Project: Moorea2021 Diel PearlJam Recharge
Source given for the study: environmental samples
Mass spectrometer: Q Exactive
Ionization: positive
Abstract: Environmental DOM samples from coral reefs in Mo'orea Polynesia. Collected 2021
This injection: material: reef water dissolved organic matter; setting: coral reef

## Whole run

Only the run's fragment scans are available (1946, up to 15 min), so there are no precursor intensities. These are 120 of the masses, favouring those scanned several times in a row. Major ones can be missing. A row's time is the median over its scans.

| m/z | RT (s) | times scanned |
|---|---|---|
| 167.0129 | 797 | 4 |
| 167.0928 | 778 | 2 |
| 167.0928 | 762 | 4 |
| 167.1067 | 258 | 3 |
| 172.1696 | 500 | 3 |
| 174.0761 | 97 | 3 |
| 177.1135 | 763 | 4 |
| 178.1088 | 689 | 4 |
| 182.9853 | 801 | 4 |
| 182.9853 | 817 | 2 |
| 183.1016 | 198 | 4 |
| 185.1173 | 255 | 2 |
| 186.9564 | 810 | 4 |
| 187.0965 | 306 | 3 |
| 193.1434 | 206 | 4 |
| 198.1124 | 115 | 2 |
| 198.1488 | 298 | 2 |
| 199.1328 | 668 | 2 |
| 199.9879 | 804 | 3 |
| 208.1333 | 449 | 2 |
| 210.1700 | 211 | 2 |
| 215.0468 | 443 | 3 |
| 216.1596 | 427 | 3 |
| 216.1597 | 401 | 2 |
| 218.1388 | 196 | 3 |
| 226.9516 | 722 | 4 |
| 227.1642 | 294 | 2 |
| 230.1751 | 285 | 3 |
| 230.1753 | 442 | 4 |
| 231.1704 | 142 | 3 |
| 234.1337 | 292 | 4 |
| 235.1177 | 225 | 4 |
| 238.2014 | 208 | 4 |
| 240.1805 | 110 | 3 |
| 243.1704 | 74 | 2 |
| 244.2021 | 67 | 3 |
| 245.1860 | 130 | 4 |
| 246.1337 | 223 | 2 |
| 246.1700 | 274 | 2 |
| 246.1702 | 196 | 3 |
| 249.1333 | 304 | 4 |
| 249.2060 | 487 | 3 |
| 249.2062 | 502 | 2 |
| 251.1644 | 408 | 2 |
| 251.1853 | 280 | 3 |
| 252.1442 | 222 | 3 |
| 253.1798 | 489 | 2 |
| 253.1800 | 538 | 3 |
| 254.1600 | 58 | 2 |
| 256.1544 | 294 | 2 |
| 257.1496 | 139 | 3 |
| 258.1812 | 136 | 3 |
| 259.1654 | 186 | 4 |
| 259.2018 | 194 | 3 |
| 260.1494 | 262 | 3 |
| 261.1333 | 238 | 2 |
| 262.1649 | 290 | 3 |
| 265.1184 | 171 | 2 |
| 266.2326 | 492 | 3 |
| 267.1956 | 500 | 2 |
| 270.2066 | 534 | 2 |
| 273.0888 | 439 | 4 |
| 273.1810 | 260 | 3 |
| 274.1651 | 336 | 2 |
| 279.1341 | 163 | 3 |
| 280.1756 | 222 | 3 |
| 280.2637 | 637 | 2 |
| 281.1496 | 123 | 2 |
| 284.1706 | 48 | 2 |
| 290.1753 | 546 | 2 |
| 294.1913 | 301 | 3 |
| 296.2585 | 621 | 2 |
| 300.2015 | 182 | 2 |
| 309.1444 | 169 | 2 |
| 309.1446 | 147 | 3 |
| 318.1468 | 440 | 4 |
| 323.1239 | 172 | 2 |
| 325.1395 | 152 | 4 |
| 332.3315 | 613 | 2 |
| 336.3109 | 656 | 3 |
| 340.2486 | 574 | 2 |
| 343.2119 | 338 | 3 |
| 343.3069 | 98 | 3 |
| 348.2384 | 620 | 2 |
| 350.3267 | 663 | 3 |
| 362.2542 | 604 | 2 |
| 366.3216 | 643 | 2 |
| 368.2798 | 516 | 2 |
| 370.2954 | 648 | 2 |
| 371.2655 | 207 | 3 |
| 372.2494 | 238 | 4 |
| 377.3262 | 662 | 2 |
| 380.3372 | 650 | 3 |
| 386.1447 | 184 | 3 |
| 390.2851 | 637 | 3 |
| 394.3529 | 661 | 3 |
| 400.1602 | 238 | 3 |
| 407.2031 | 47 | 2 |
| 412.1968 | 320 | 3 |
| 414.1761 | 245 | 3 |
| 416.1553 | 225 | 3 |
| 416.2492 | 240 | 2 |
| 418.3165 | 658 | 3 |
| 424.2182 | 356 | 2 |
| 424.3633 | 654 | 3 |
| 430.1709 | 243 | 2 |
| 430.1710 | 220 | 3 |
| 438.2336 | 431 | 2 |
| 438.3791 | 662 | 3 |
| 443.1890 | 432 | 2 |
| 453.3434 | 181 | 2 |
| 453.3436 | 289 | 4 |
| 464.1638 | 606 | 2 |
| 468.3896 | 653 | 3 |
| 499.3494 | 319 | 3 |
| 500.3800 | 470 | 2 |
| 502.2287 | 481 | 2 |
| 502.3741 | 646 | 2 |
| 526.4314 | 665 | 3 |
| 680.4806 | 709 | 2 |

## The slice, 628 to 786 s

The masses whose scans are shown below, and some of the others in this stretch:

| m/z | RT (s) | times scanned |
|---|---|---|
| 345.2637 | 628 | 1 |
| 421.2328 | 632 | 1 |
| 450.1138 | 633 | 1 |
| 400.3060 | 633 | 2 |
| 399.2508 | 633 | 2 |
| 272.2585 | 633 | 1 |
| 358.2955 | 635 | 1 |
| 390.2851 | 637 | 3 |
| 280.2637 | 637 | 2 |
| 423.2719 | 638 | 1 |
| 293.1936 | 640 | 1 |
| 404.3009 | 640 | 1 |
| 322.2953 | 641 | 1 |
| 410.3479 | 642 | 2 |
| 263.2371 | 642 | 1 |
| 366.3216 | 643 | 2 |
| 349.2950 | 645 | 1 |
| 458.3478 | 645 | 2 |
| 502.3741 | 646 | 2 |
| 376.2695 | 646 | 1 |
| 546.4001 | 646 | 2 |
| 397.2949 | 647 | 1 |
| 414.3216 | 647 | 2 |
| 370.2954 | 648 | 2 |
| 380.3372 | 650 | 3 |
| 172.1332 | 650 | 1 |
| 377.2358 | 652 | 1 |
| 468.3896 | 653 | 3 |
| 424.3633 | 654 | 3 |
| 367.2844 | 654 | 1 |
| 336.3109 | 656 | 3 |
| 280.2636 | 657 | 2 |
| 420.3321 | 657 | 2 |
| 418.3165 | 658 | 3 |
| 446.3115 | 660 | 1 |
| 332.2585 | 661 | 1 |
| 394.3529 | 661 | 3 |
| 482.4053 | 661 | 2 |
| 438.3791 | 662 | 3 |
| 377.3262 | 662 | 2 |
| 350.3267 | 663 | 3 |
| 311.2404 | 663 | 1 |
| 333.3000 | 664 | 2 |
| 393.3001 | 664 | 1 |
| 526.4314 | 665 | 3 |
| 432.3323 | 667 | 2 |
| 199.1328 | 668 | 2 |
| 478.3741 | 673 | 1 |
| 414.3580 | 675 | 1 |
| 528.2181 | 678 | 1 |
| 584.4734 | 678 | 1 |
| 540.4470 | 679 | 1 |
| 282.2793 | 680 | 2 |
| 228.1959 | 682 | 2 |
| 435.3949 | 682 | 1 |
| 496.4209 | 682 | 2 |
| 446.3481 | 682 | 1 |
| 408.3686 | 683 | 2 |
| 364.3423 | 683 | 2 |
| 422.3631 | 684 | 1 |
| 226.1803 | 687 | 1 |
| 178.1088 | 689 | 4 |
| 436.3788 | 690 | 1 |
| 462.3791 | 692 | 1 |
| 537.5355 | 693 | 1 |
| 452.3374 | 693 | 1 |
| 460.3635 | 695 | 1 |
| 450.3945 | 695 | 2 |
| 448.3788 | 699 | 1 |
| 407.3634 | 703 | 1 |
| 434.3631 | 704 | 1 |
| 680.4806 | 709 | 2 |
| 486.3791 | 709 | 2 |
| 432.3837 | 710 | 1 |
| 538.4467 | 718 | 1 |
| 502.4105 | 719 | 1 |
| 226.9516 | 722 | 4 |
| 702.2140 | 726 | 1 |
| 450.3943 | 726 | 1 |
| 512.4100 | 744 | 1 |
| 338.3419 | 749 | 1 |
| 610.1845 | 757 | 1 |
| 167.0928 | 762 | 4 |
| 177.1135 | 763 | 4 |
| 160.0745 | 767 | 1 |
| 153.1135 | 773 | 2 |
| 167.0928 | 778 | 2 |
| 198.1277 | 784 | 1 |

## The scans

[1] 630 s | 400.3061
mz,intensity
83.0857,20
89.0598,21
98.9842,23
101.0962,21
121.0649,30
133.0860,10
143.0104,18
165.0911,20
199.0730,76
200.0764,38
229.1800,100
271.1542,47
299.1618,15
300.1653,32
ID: Likely formula C22H38O5 ([M+NH4]+, ion C22H42NO5+).
Annotated peaks: m/z 83.0857 C6H11+; m/z 101.0962 C6H13O+; m/z 121.0649 C8H9O+; m/z 165.0911 C10H13O2+; m/z 229.1800 C13H25O3+; m/z 271.1542 C14H23O5+
Candidates for C22H38O5 [M+NH4]+, with the chance of each: Triton X-45(n=4), CC(C)(C)CC(C)(C)c1ccc(OCCOCCOCCOCCO)cc1, p=11%; something else, p=89%

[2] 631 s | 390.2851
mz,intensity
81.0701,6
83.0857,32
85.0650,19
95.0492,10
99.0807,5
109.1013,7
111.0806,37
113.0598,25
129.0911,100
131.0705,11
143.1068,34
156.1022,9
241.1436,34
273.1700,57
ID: Likely formula C20H36O6 ([M+NH4]+, ion C20H40NO6+).
Annotated peaks: m/z 81.0701 C6H9+; m/z 83.0857 C6H11+; m/z 85.0650 C5H9O+; m/z 95.0492 C6H7O+; m/z 99.0807 C6H11O+; m/z 109.1013 C8H13+; m/z 111.0806 C7H11O+; m/z 113.0598 C6H9O2+; m/z 129.0911 C7H13O2+; m/z 131.0705 C6H11O3+; m/z 143.1068 C8H15O2+; m/z 156.1022 C8H14NO2+; m/z 273.1700 C14H25O5+

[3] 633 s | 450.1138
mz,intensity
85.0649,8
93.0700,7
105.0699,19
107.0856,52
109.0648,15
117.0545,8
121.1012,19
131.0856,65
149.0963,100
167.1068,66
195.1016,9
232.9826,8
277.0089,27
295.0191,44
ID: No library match. Candidate ion formulas, none certain: C28H17FNO4+ 0.26; C22H25ClNO5S+ 0.12. By mass alone: 167.1068 C10H15O2+, 149.0963 C10H13O+, 131.0856 C10H11+, 121.1012 C9H13+, 117.0545 C5H9O3+, 109.0648 C7H9O+, 107.0856 C8H11+, 105.0699 C8H9+, 93.0700 C7H9+, 85.0649 C5H9O+.

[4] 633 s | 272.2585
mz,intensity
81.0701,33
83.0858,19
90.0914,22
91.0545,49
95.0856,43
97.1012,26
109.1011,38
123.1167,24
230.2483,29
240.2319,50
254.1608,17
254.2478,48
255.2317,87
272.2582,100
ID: Likely formula C16H33NO2 ([M+H]+, ion C16H34NO2+). Likely class: Organonitrogen compounds.
Annotated peaks: m/z 81.0701 C6H9+; m/z 83.0858 C6H11+; m/z 90.0914 C4H12NO+; m/z 91.0545 C7H7+; m/z 95.0856 C7H11+; m/z 97.1012 C7H13+; m/z 109.1011 C8H13+; m/z 123.1167 C9H15+; m/z 230.2483 C14H32NO+; m/z 240.2319 C15H30NO+; m/z 254.2478 C16H32NO+; m/z 255.2317 C16H31O2+; m/z 272.2582 C16H34NO2+ precursor
Candidates for C16H33NO2 [M+H]+, with the chance of each: Myristoyl Ethanolamide, CCCCCCCCCCCCCC(=O)NCCO, p=11%; something else, p=89%

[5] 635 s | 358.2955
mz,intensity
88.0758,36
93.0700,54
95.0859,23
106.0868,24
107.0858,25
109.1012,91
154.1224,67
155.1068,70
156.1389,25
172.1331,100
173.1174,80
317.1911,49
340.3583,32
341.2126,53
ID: Ion formula C20H40NO4+; adduct and structure open.
Annotated peaks: m/z 88.0758 C4H10NO+; m/z 93.0700 C7H9+; m/z 95.0859 C7H11+; m/z 106.0868 C4H12NO2+; m/z 107.0858 C8H11+; m/z 109.1012 C8H13+; m/z 154.1224 C9H16NO+; m/z 155.1068 C9H15O2+; m/z 156.1389 C9H18NO+; m/z 172.1331 C9H18NO2+; m/z 173.1174 C9H17O3+

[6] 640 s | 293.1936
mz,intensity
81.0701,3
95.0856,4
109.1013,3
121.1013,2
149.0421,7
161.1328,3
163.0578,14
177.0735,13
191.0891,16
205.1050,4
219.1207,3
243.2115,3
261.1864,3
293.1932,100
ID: Ion formula C18H29OS+; adduct and structure open.
Annotated peaks: m/z 81.0701 C6H9+; m/z 95.0856 C7H11+; m/z 109.1013 C8H13+; m/z 121.1013 C9H13+; m/z 149.0421 C9H9S+; m/z 161.1328 C12H17+; m/z 163.0578 C10H11S+; m/z 177.0735 C11H13S+; m/z 191.0891 C12H15S+; m/z 205.1050 C13H17S+; m/z 219.1207 C14H19S+; m/z 243.2115 C18H27+; m/z 293.1932 C18H29OS+ precursor

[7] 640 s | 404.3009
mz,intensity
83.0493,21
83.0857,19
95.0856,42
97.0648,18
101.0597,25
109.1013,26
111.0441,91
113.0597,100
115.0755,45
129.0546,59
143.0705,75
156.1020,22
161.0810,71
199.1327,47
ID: Ion formula C21H42NO6+; adduct and structure open.
Annotated peaks: m/z 83.0493 C5H7O+; m/z 83.0857 C6H11+; m/z 95.0856 C7H11+; m/z 97.0648 C6H9O+; m/z 101.0597 C5H9O2+; m/z 109.1013 C8H13+; m/z 111.0441 C6H7O2+; m/z 113.0597 C6H9O2+; m/z 115.0755 C6H11O2+; m/z 129.0546 C6H9O3+; m/z 143.0705 C7H11O3+; m/z 156.1020 C8H14NO2+; m/z 161.0810 C7H13O4+; m/z 199.1327 C11H19O3+

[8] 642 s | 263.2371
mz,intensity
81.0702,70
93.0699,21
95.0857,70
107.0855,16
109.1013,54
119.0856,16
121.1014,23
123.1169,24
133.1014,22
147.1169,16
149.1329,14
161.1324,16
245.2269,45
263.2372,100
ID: Ion formula C18H31O+; adduct and structure open. Likely class: Fatty Acyls.
Annotated peaks: m/z 81.0702 C6H9+; m/z 93.0699 C7H9+; m/z 95.0857 C7H11+; m/z 107.0855 C8H11+; m/z 109.1013 C8H13+; m/z 119.0856 C9H11+; m/z 121.1014 C9H13+; m/z 123.1169 C9H15+; m/z 133.1014 C10H13+; m/z 147.1169 C11H15+; m/z 149.1329 C11H17+; m/z 161.1324 C12H17+; m/z 245.2269 C18H29+; m/z 263.2372 C18H31O+ precursor

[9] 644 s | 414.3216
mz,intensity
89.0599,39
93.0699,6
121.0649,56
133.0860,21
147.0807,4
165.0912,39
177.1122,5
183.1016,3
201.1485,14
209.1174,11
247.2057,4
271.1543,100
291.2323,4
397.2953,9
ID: Ion formula C23H44NO5+; adduct and structure open.
Annotated peaks: m/z 93.0699 C7H9+; m/z 121.0649 C8H9O+; m/z 147.0807 C10H11O+; m/z 165.0912 C10H13O2+; m/z 201.1485 C11H21O3+; m/z 209.1174 C12H17O3+; m/z 271.1543 C14H23O5+; m/z 397.2953 C23H41O5+

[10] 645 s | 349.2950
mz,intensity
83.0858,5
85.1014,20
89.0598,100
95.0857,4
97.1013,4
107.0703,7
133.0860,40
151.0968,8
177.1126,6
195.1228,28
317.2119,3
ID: Likely formula C19H40O5 ([M+H]+, ion C19H41O5+). Likely class: Organooxygen compounds.
Annotated peaks: m/z 83.0858 C6H11+; m/z 85.1014 C6H13+; m/z 95.0857 C7H11+; m/z 107.0703 C4H11O3+; m/z 151.0968 C6H15O4+; m/z 195.1228 C8H19O5+

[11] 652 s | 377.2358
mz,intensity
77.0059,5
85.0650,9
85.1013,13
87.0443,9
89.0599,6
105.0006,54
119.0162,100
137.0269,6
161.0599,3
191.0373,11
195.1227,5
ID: Likely formula C19H36O5S ([M+H]+, ion C19H37O5S+). Likely class: Carboxylic acids and derivatives.
Annotated peaks: m/z 77.0059 C2H5OS+; m/z 85.0650 C5H9O+; m/z 85.1013 C6H13+; m/z 87.0443 C4H7O2+; m/z 105.0006 C3H5O2S+; m/z 119.0162 C4H7O2S+; m/z 137.0269 C4H9O3S+; m/z 191.0373 C7H11O4S+; m/z 195.1227 C8H19O5+

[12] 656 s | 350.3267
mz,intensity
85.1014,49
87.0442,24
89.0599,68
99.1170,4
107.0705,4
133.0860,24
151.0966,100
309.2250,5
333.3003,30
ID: Tentatively 2-[2-(2-tridecoxyethoxy)ethoxy]ethanol, CCCCCCCCCCCCCOCCOCCOCCO or a related isomer (C19H40O4, [M+NH4]+). Likely class: Organooxygen compounds.
Annotated peaks: m/z 85.1014 C6H13+; m/z 87.0442 C4H7O2+; m/z 151.0966 C6H15O4+; m/z 333.3003 C19H41O4+

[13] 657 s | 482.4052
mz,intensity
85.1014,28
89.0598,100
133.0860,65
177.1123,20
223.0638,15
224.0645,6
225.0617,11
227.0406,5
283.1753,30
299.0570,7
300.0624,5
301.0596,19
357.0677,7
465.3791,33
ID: Likely formula C25H52O7 ([M+NH4]+, ion C25H56NO7+). Likely class: Organooxygen compounds.
Annotated peaks: m/z 85.1014 C6H13+; m/z 283.1753 C12H27O7+; m/z 465.3791 C25H53O7+

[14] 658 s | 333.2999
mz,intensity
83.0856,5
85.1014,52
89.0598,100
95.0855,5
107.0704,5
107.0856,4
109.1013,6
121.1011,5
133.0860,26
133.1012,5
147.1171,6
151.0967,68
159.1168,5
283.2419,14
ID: Appears at about the same time as scan 12, and the two masses fit one molecule, C19H40O4, as [M+NH4]+ there and [M+H]+ here. That would make the ion C19H41O4+.
Annotated peaks: m/z 83.0856 C6H11+; m/z 85.1014 C6H13+; m/z 95.0855 C7H11+; m/z 107.0704 C4H11O3+; m/z 107.0856 C8H11+; m/z 109.1013 C8H13+; m/z 121.1011 C9H13+; m/z 133.1012 C10H13+; m/z 147.1171 C11H15+; m/z 151.0967 C6H15O4+

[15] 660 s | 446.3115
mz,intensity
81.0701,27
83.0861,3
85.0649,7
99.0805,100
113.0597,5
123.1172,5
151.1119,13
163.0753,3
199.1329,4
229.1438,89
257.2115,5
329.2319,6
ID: Likely formula C23H40O7 ([M+NH4]+, ion C23H44NO7+).
Annotated peaks: m/z 81.0701 C6H9+; m/z 85.0649 C5H9O+; m/z 99.0805 C6H11O+; m/z 113.0597 C6H9O2+; m/z 123.1172 C9H15+; m/z 151.1119 C10H15O+; m/z 199.1329 C11H19O3+; m/z 229.1438 C12H21O4+; m/z 257.2115 C15H29O3+; m/z 329.2319 C18H33O5+

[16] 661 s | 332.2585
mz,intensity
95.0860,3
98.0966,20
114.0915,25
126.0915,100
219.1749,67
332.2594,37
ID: Likely formula C21H33NO2 ([M+H]+, ion C21H34NO2+). Likely class: Benzene and substituted derivatives.
Annotated peaks: m/z 98.0966 C6H12N+; m/z 114.0915 C6H12NO+; m/z 126.0915 C7H12NO+; m/z 219.1749 C15H23O+; m/z 332.2594 C21H34NO2+ precursor
Candidates for C21H33NO2 [M+H]+, with the chance of each: 1-[(3,5-ditert-butyl-4-hydroxyphenyl)methyl]azepan-2-one, CC(C)(C)c1cc(CN2CCCCCC2=O)cc(C(C)(C)C)c1O, p=41%; something else, p=59%

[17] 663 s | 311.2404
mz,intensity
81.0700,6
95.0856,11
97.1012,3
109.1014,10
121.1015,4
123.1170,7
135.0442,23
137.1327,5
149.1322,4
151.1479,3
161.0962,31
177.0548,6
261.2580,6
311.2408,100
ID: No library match. Formula: undetermined. By mass alone: 151.1479 C11H19+, 149.1322 C11H17+, 137.1327 C10H17+, 123.1170 C9H15+, 121.1015 C9H13+, 109.1014 C8H13+, 97.1012 C7H13+, 95.0856 C7H11+, 81.0700 C6H9+.

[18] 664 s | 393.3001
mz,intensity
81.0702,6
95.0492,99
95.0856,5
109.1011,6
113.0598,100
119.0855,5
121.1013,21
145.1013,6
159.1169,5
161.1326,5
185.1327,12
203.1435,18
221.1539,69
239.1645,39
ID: Ion formula C24H41O4+; adduct and structure open.
Annotated peaks: m/z 81.0702 C6H9+; m/z 95.0492 C6H7O+; m/z 95.0856 C7H11+; m/z 109.1011 C8H13+; m/z 113.0598 C6H9O2+; m/z 119.0855 C9H11+; m/z 121.1013 C9H13+; m/z 145.1013 C11H13+; m/z 159.1169 C12H15+; m/z 161.1326 C12H17+; m/z 185.1327 C14H17+; m/z 203.1435 C14H19O+; m/z 221.1539 C14H21O2+; m/z 239.1645 C14H23O3+

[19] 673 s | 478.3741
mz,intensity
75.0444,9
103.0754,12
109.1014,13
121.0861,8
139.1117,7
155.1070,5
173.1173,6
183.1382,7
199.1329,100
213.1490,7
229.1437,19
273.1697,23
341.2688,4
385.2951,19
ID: Likely formula C25H48O7 ([M+NH4]+, ion C25H52NO7+).
Annotated peaks: m/z 75.0444 C3H7O2+; m/z 103.0754 C5H11O2+; m/z 109.1014 C8H13+; m/z 121.0861 C5H13O3+; m/z 139.1117 C9H15O+; m/z 155.1070 C9H15O2+; m/z 173.1173 C9H17O3+; m/z 183.1382 C11H19O2+; m/z 199.1329 C11H19O3+; m/z 213.1490 C12H21O3+; m/z 229.1437 C12H21O4+; m/z 385.2951 C22H41O5+

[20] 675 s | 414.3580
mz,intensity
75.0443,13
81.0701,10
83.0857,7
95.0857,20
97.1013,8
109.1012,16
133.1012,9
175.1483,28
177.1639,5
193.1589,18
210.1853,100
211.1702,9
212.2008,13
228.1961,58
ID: Tentative composition C24H48NO4+.
Annotated peaks: m/z 75.0443 C3H7O2+; m/z 81.0701 C6H9+; m/z 83.0857 C6H11+; m/z 95.0857 C7H11+; m/z 97.1013 C7H13+; m/z 109.1012 C8H13+; m/z 133.1012 C10H13+; m/z 175.1483 C13H19+; m/z 177.1639 C13H21+; m/z 193.1589 C13H21O+; m/z 210.1853 C13H24NO+; m/z 211.1702 C13H23O2+; m/z 212.2008 C13H26NO+; m/z 228.1961 C13H26NO2+

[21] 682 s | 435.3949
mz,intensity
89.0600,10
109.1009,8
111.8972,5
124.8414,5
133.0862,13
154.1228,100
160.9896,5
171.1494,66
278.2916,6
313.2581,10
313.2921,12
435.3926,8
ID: Ion formula C27H51N2O2+; adduct and structure open.
Annotated peaks: m/z 109.1009 C8H13+; m/z 154.1228 C9H16NO+; m/z 171.1494 C9H19N2O+; m/z 435.3926 C27H51N2O2+ precursor

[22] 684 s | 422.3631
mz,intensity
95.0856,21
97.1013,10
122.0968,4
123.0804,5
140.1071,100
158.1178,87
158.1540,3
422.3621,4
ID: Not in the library, but it fragments like FA 18:1 amide of gamma-aminobutyric acid offset by +54.0470 = +C4H6. That gives C26H47NO3 ([M+H]+). The formula is firmer than the structure.
Annotated peaks: m/z 95.0856 C7H11+; m/z 97.1013 C7H13+; m/z 140.1071 C8H14NO+; m/z 158.1178 C8H16NO2+; m/z 422.3621 C26H48NO3+ precursor

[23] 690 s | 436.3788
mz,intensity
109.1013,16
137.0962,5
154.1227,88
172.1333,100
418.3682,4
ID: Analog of FA 18:1 amide of gamma-aminobutyric acid; mass difference +68.0626, +C5H8. So [M+H]+ of C27H49NO3. Treat the relationship as a lead only.
Annotated peaks: m/z 109.1013 C8H13+; m/z 137.0962 C9H13O+; m/z 154.1227 C9H16NO+; m/z 172.1333 C9H18NO2+

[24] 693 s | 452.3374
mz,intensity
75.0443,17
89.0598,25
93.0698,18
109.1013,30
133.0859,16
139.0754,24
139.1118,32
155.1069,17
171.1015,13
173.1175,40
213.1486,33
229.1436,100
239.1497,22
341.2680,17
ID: Tentative composition C26H46NO5+. This spectrum alone may not be enough to confirm it.
Annotated peaks: m/z 75.0443 C3H7O2+; m/z 93.0698 C7H9+; m/z 109.1013 C8H13+; m/z 139.0754 C8H11O2+; m/z 139.1118 C9H15O+; m/z 155.1069 C9H15O2+; m/z 171.1015 C9H15O3+; m/z 173.1175 C9H17O3+; m/z 213.1486 C12H21O3+; m/z 229.1436 C12H21O4+; m/z 341.2680 C20H37O4+
Candidates for C26H42O5 [M+NH4]+, with the chance of each: CC(C)C1=CC2=C(CC1)C1(C)CCCC(C)(C(=O)OCCOCCOCCO)C1CC2, p=25%; C=CC1(C)CCC2C(=CCC3C(C)(C(=O)OCCOCCOCCO)CCCC23C)C1, p=11%; something else, p=64%

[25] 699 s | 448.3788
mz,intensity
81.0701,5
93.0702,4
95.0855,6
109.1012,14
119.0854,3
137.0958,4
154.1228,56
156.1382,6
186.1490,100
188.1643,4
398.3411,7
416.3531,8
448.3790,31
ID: Tentative composition C28H50NO3+.
Annotated peaks: m/z 81.0701 C6H9+; m/z 95.0855 C7H11+; m/z 109.1012 C8H13+; m/z 154.1228 C9H16NO+; m/z 156.1382 C9H18NO+; m/z 186.1490 C10H20NO2+; m/z 398.3411 C27H44NO+; m/z 416.3531 C27H46NO2+; m/z 448.3790 C28H50NO3+ precursor

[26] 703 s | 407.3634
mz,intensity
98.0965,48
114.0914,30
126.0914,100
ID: Ion formula C25H47N2O2+; adduct and structure open.
Annotated peaks: m/z 98.0965 C6H12N+; m/z 114.0914 C6H12NO+; m/z 126.0914 C7H12NO+

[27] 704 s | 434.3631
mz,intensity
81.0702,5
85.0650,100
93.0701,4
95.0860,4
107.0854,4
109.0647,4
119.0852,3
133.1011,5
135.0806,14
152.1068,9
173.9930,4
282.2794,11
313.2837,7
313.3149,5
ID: Likely formula C27H47NO3 ([M+H]+, ion C27H48NO3+).
Annotated peaks: m/z 81.0702 C6H9+; m/z 85.0650 C5H9O+; m/z 93.0701 C7H9+; m/z 107.0854 C8H11+; m/z 109.0647 C7H9O+; m/z 133.1011 C10H13+; m/z 135.0806 C9H11O+; m/z 152.1068 C9H14NO+; m/z 282.2794 C18H36NO+

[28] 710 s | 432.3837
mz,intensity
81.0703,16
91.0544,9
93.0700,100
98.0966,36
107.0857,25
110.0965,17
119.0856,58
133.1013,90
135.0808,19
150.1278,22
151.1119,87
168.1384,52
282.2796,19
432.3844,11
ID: Likely formula C28H49NO2 ([M+H]+, ion C28H50NO2+).
Annotated peaks: m/z 81.0703 C6H9+; m/z 91.0544 C7H7+; m/z 93.0700 C7H9+; m/z 98.0966 C6H12N+; m/z 107.0857 C8H11+; m/z 110.0965 C7H12N+; m/z 119.0856 C9H11+; m/z 133.1013 C10H13+; m/z 135.0808 C9H11O+; m/z 150.1278 C10H16N+; m/z 151.1119 C10H15O+; m/z 168.1384 C10H18NO+; m/z 282.2796 C18H36NO+; m/z 432.3844 C28H50NO2+ precursor

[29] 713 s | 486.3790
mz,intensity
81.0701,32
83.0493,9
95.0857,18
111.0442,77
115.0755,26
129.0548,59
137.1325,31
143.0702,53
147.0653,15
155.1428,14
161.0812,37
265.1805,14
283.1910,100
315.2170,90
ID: Likely formula C27H48O6 ([M+NH4]+, ion C27H52NO6+).
Annotated peaks: m/z 81.0701 C6H9+; m/z 83.0493 C5H7O+; m/z 95.0857 C7H11+; m/z 111.0442 C6H7O2+; m/z 115.0755 C6H11O2+; m/z 129.0548 C6H9O3+; m/z 137.1325 C10H17+; m/z 143.0702 C7H11O3+; m/z 147.0653 C6H11O4+; m/z 155.1428 C10H19O+; m/z 161.0812 C7H13O4+; m/z 265.1805 C16H25O3+; m/z 283.1910 C16H27O4+; m/z 315.2170 C17H31O5+

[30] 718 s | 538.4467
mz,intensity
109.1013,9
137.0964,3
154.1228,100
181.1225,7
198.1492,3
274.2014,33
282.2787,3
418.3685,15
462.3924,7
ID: Likely formula C32H59NO5 ([M+H]+, ion C32H60NO5+).
Annotated peaks: m/z 109.1013 C8H13+; m/z 154.1228 C9H16NO+; m/z 181.1225 C11H17O2+; m/z 274.2014 C14H28NO4+; m/z 418.3685 C27H48NO2+
Candidates for C32H59NO5 [M+H]+, with the chance of each: CCCCCCCCC=CCCCCCCCC(=O)NCC1(CC(=O)OCCOCCOC)CCCCC1 (in silico), p=16%; something else, p=84%

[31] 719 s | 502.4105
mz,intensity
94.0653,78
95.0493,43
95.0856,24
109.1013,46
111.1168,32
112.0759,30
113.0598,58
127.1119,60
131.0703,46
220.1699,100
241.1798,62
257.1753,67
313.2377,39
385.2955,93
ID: Tentative composition C28H56NO6+. This scan alone may not settle the call.
Annotated peaks: m/z 94.0653 C6H8N+; m/z 95.0493 C6H7O+; m/z 95.0856 C7H11+; m/z 109.1013 C8H13+; m/z 111.1168 C8H15+; m/z 112.0759 C6H10NO+; m/z 113.0598 C6H9O2+; m/z 127.1119 C8H15O+; m/z 131.0703 C6H11O3+; m/z 220.1699 C14H22NO+; m/z 241.1798 C14H25O3+; m/z 257.1753 C14H25O4+; m/z 313.2377 C18H33O4+; m/z 385.2955 C22H41O5+

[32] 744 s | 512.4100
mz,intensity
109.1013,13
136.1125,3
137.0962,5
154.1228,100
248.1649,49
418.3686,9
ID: Ion formula C33H54NO3+; adduct and structure open.
Annotated peaks: m/z 109.1013 C8H13+; m/z 137.0962 C9H13O+; m/z 154.1228 C9H16NO+; m/z 248.1649 C15H22NO2+; m/z 418.3686 C27H48NO2+

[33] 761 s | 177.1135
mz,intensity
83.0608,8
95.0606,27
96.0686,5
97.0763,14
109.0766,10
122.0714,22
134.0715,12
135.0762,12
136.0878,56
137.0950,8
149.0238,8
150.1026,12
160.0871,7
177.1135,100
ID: Ion formula C9H13N4+; adduct and structure open.
Annotated peaks: m/z 83.0608 C4H7N2+; m/z 95.0606 C5H7N2+; m/z 97.0763 C5H9N2+; m/z 109.0766 C6H9N2+; m/z 122.0714 C6H8N3+; m/z 134.0715 C7H8N3+; m/z 136.0878 C7H10N3+; m/z 137.0950 C7H11N3+•; m/z 150.1026 C8H12N3+; m/z 160.0871 C9H10N3+; m/z 177.1135 C9H13N4+ precursor

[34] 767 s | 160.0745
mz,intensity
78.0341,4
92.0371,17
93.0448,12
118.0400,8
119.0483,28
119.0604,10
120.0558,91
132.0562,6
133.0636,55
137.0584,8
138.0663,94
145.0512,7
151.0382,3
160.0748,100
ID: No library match. Formula: undetermined. Losses from the precursor: HCN to 133.0636. By mass alone: 145.0512 C7H5N4+, 132.0562 C7H6N3+, 120.0558 C6H6N3+, 119.0604 C7H7N2+, 118.0400 C6H4N3+, 93.0448 C5H5N2+.

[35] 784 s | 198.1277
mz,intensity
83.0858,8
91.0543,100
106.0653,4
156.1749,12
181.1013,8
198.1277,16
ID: Ion formula C14H16N+; adduct and structure open. Likely class: Benzene and substituted derivatives.
Annotated peaks: m/z 83.0858 C6H11+; m/z 91.0543 C7H7+; m/z 181.1013 C14H13+; m/z 198.1277 C14H16N+ precursor

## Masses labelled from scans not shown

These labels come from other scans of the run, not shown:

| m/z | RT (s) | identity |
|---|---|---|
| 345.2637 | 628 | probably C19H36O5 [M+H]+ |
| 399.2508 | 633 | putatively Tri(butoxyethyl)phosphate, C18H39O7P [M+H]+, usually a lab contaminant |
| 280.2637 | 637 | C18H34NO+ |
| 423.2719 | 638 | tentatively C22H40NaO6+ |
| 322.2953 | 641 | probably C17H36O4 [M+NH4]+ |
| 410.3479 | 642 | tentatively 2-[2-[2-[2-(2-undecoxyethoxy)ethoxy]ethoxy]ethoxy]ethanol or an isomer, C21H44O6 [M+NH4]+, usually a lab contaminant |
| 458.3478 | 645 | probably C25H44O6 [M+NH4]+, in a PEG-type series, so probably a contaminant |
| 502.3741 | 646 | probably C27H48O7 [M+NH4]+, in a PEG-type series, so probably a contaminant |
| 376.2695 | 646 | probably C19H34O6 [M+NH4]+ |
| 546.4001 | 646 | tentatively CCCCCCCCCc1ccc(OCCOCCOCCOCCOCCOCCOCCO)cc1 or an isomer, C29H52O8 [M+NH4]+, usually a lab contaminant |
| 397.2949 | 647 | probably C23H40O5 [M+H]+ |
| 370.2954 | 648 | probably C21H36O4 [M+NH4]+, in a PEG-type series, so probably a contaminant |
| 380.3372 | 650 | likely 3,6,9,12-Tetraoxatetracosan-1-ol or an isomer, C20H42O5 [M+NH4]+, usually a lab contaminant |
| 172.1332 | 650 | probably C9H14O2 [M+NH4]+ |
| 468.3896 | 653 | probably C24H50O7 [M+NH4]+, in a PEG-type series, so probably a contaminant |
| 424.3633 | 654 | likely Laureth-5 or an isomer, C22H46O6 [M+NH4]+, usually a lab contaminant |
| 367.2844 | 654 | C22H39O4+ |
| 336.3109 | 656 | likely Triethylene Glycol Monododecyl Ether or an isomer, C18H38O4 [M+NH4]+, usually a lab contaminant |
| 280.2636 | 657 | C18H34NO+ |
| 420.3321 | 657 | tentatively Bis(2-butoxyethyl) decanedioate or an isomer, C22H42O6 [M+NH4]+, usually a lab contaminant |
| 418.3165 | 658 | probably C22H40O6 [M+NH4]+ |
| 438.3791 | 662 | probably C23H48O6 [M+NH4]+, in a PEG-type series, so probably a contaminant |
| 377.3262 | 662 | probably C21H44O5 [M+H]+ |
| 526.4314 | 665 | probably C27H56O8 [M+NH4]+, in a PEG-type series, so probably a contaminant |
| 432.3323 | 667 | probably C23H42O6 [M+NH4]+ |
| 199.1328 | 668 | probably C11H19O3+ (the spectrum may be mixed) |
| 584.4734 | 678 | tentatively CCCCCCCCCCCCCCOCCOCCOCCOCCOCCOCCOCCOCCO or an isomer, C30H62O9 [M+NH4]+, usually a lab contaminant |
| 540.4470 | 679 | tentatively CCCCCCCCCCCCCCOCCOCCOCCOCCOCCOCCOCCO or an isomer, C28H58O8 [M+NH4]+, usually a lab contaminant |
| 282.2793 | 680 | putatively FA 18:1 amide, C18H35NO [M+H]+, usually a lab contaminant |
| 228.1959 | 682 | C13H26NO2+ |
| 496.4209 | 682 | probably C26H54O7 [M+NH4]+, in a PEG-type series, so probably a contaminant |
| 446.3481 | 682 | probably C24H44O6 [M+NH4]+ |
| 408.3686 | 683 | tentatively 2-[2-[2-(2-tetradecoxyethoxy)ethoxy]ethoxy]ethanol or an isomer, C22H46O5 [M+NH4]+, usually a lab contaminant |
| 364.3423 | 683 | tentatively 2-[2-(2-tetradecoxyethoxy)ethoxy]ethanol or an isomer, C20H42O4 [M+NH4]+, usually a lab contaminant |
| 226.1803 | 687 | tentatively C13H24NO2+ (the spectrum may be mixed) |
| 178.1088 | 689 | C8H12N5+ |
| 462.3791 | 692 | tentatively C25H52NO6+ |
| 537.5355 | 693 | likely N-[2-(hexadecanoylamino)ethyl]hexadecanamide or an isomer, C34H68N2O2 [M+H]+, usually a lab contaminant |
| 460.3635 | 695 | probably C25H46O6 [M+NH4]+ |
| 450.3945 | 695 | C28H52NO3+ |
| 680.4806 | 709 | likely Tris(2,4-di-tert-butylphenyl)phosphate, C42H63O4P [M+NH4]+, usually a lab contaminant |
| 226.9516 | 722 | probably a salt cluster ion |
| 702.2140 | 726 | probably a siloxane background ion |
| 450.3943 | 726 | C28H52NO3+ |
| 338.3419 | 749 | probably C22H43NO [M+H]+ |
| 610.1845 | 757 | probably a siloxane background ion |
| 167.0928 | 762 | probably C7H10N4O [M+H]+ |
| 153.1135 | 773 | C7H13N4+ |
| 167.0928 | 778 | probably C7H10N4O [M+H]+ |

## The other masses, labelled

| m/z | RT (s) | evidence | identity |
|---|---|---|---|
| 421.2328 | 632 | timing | probably [M+Na]+ of the molecule that gives 399.2508 (putatively Tri(butoxyethyl)phosphate), usually a lab contaminant |
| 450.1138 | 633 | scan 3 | no label |
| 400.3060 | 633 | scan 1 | probably C22H38O5 [M+NH4]+ |
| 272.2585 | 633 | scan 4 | probably C16H33NO2 [M+H]+ |
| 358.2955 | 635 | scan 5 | C20H40NO4+ |
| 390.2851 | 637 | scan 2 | probably C20H36O6 [M+NH4]+ |
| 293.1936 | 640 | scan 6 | C18H29OS+ |
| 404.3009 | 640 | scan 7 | C21H42NO6+ |
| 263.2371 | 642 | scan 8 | C18H31O+ |
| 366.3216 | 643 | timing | probably [M+NH4]+ of the molecule that gives 349.2950 (C19H40O5) |
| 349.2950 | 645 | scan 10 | probably C19H40O5 [M+H]+ |
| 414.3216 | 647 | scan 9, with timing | probably [M+NH4]+ of the molecule that gives 397.2949 (C23H40O5) |
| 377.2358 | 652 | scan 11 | probably C19H36O5S [M+H]+ |
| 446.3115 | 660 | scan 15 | probably C23H40O7 [M+NH4]+ |
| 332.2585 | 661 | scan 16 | probably C21H33NO2 [M+H]+ |
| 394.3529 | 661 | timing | probably [M+NH4]+ of the molecule that gives 377.3262 (C21H44O5) |
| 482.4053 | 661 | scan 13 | probably C25H52O7 [M+NH4]+, in a PEG-type series, so probably a contaminant |
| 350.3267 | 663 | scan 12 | tentatively 2-[2-(2-tridecoxyethoxy)ethoxy]ethanol or an isomer, C19H40O4 [M+NH4]+, usually a lab contaminant |
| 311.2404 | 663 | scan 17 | no label |
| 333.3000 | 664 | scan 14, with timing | probably [M+H]+ of the molecule that gives 350.3267 (tentatively 2-[2-(2-tridecoxyethoxy)ethoxy]ethanol or an isomer), usually a lab contaminant |
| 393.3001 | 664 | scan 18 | C24H41O4+ |
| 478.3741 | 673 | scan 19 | probably C25H48O7 [M+NH4]+ |
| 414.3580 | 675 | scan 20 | tentatively C24H48NO4+ |
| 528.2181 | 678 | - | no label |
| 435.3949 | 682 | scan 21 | C27H51N2O2+ |
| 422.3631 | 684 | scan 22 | probably C26H47NO3 [M+H]+ |
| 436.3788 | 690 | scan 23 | probably C27H49NO3 [M+H]+ |
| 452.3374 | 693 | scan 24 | tentatively C26H46NO5+ |
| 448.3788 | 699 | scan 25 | tentatively C28H50NO3+ |
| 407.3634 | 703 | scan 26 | C25H47N2O2+ |
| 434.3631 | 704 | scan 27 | probably C27H47NO3 [M+H]+ |
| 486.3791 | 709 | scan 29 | probably C27H48O6 [M+NH4]+ |
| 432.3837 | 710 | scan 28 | probably C28H49NO2 [M+H]+ |
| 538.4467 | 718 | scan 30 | probably C32H59NO5 [M+H]+ |
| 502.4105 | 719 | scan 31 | tentatively C28H56NO6+ |
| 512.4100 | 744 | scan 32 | C33H54NO3+ |
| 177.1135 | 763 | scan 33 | C9H13N4+ |
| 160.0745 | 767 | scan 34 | no label |
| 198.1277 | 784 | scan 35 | C14H16N+ |

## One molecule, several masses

- At 633 s, 2 masses probably come from one molecule, putatively Tri(butoxyethyl)phosphate (C18H39O7P), usually a lab contaminant: 399.2508 [M+H]+ and 421.2328 [M+Na]+.
- At 645 s, 2 masses probably come from one molecule, C19H40O5: 349.2950 [M+H]+ and 366.3216 [M+NH4]+.
- At 647 s, 2 masses probably come from one molecule, C23H40O5: 397.2949 [M+H]+ and 414.3216 [M+NH4]+.
- At 662 s, 2 masses probably come from one molecule, C21H44O5: 377.3262 [M+H]+ and 394.3529 [M+NH4]+.
- At 663 s, 2 masses probably come from one molecule, tentatively 2-[2-(2-tridecoxyethoxy)ethoxy]ethanol or an isomer (C19H40O4), usually a lab contaminant: 350.3267 [M+NH4]+ and 333.3000 [M+H]+.